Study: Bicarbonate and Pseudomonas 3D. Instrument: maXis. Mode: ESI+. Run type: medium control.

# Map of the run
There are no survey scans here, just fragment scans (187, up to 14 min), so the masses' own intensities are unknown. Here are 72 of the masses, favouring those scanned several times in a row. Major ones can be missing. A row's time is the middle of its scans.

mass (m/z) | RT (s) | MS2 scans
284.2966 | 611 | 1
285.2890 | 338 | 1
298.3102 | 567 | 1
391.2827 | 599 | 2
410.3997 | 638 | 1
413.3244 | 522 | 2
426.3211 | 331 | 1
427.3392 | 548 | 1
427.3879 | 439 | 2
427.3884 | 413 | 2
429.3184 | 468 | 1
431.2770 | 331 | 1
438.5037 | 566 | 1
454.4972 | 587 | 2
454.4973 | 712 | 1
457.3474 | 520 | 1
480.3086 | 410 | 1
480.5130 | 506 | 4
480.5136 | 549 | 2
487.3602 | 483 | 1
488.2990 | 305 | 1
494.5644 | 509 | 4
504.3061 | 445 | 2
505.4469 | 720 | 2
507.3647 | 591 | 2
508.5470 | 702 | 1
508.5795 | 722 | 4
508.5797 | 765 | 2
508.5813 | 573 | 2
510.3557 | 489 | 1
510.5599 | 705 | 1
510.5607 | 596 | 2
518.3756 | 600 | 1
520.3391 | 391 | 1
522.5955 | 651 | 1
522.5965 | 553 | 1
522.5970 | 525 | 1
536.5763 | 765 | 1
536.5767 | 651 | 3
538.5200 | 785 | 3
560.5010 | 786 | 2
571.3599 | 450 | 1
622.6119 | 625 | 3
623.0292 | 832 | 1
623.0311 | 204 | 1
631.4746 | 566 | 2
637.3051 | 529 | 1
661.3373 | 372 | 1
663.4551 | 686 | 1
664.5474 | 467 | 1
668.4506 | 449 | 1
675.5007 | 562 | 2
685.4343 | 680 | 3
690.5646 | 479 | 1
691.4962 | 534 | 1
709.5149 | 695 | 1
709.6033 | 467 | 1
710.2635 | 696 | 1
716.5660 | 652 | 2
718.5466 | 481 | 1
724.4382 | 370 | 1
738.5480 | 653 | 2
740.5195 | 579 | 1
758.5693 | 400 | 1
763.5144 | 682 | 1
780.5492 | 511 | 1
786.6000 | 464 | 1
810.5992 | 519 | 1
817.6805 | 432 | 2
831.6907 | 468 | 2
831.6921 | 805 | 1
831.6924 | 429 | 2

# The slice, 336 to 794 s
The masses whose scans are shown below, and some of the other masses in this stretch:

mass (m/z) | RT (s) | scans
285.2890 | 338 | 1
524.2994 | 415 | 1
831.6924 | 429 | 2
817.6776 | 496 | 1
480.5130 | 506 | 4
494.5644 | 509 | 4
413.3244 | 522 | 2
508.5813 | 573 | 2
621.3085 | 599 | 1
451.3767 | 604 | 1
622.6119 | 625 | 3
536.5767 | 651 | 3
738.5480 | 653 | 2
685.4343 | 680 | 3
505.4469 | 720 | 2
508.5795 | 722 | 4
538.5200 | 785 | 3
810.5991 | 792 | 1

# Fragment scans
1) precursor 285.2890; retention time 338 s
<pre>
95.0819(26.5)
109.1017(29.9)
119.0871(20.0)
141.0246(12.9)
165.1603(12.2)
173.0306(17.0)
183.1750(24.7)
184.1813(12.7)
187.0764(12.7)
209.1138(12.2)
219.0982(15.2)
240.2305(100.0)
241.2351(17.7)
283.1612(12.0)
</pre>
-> [M+H]+ of C17H36N2O; a weak lead is N-[3-(Dimethylamino)propyl]dodecanamide, CCCCCCCCCCCC(=O)NCCCN(C)C or something close to it. Much of the strong signal is not assigned to this ion.

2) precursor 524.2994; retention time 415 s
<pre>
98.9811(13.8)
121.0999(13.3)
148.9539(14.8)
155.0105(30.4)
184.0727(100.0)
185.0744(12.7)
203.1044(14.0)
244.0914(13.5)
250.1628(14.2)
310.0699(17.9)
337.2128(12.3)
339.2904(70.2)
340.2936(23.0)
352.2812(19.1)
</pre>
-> Tentatively the lipid LPS 18:1 (C24H46NO9P, [M+H]+). (p = 0.57).
Annotated peaks:
- 121.0999: C9H13+
- 155.0105: C3H8O5P+
- 184.0727: C5H15NO4P+
- 250.1628: C11H24NO5+
- 310.0699: C10H17NO8P+
- 337.2128: C16H34O5P+
- 339.2904: C21H39O3+
- 352.2812: C21H38NO3+

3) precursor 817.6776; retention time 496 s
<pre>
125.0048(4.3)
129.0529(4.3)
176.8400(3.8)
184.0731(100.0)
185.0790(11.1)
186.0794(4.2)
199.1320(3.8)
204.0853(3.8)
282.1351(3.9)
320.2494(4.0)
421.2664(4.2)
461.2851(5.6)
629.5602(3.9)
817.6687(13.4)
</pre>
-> Tentative composition C46H94N2O7P+. (p = 0.74).
Annotated peaks:
- 184.0731: C5H15NO4P+
- 817.6687: precursor

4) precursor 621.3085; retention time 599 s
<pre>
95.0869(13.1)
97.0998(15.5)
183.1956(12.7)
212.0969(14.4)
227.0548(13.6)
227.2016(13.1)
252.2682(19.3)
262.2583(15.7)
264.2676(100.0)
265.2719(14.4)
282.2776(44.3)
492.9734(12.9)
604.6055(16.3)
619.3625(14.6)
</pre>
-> Fragments with one fitting formula: 97.0998 C7H13+.

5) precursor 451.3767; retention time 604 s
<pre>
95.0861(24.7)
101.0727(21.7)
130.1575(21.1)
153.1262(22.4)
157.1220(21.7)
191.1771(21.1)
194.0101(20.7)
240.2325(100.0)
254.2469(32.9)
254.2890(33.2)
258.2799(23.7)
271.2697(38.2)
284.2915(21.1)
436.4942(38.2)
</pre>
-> Fragments with one fitting formula: 95.0861 C7H11+.

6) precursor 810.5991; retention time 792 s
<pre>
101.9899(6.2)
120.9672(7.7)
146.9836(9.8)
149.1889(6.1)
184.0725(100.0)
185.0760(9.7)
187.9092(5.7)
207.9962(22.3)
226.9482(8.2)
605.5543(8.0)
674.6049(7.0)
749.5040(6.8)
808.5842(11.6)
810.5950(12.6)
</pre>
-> Probably PC 38:4, C46H84NO8P, as [M+H]+. (p = 0.74).
Annotated peaks:
- 120.9672: C2H2O4P+
- 146.9836: C4H4O4P+
- 184.0725: C5H15NO4P+
- 674.6049: C43H80NO4+
- 810.5950: precursor

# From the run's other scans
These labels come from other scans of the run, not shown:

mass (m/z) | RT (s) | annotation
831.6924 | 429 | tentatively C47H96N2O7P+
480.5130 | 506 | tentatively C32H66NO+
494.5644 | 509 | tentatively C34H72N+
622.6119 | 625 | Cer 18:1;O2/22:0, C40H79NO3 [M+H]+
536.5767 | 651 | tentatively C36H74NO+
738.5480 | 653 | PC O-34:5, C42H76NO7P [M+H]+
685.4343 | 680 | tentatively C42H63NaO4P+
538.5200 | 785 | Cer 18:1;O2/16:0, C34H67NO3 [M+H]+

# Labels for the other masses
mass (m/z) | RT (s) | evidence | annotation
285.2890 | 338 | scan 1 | tentatively N-[3-(Dimethylamino)propyl]dodecanamide or an isomer, C17H36N2O [M+H]+ (the spectrum may be mixed), usually a lab contaminant
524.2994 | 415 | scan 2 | tentatively LPS 18:1, C24H46NO9P [M+H]+
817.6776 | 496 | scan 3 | tentatively C46H94N2O7P+
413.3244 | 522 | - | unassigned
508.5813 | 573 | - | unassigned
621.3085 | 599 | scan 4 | unassigned
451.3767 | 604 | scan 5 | unassigned
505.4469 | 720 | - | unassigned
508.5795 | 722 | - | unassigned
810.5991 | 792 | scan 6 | likely PC 38:4, C46H84NO8P [M+H]+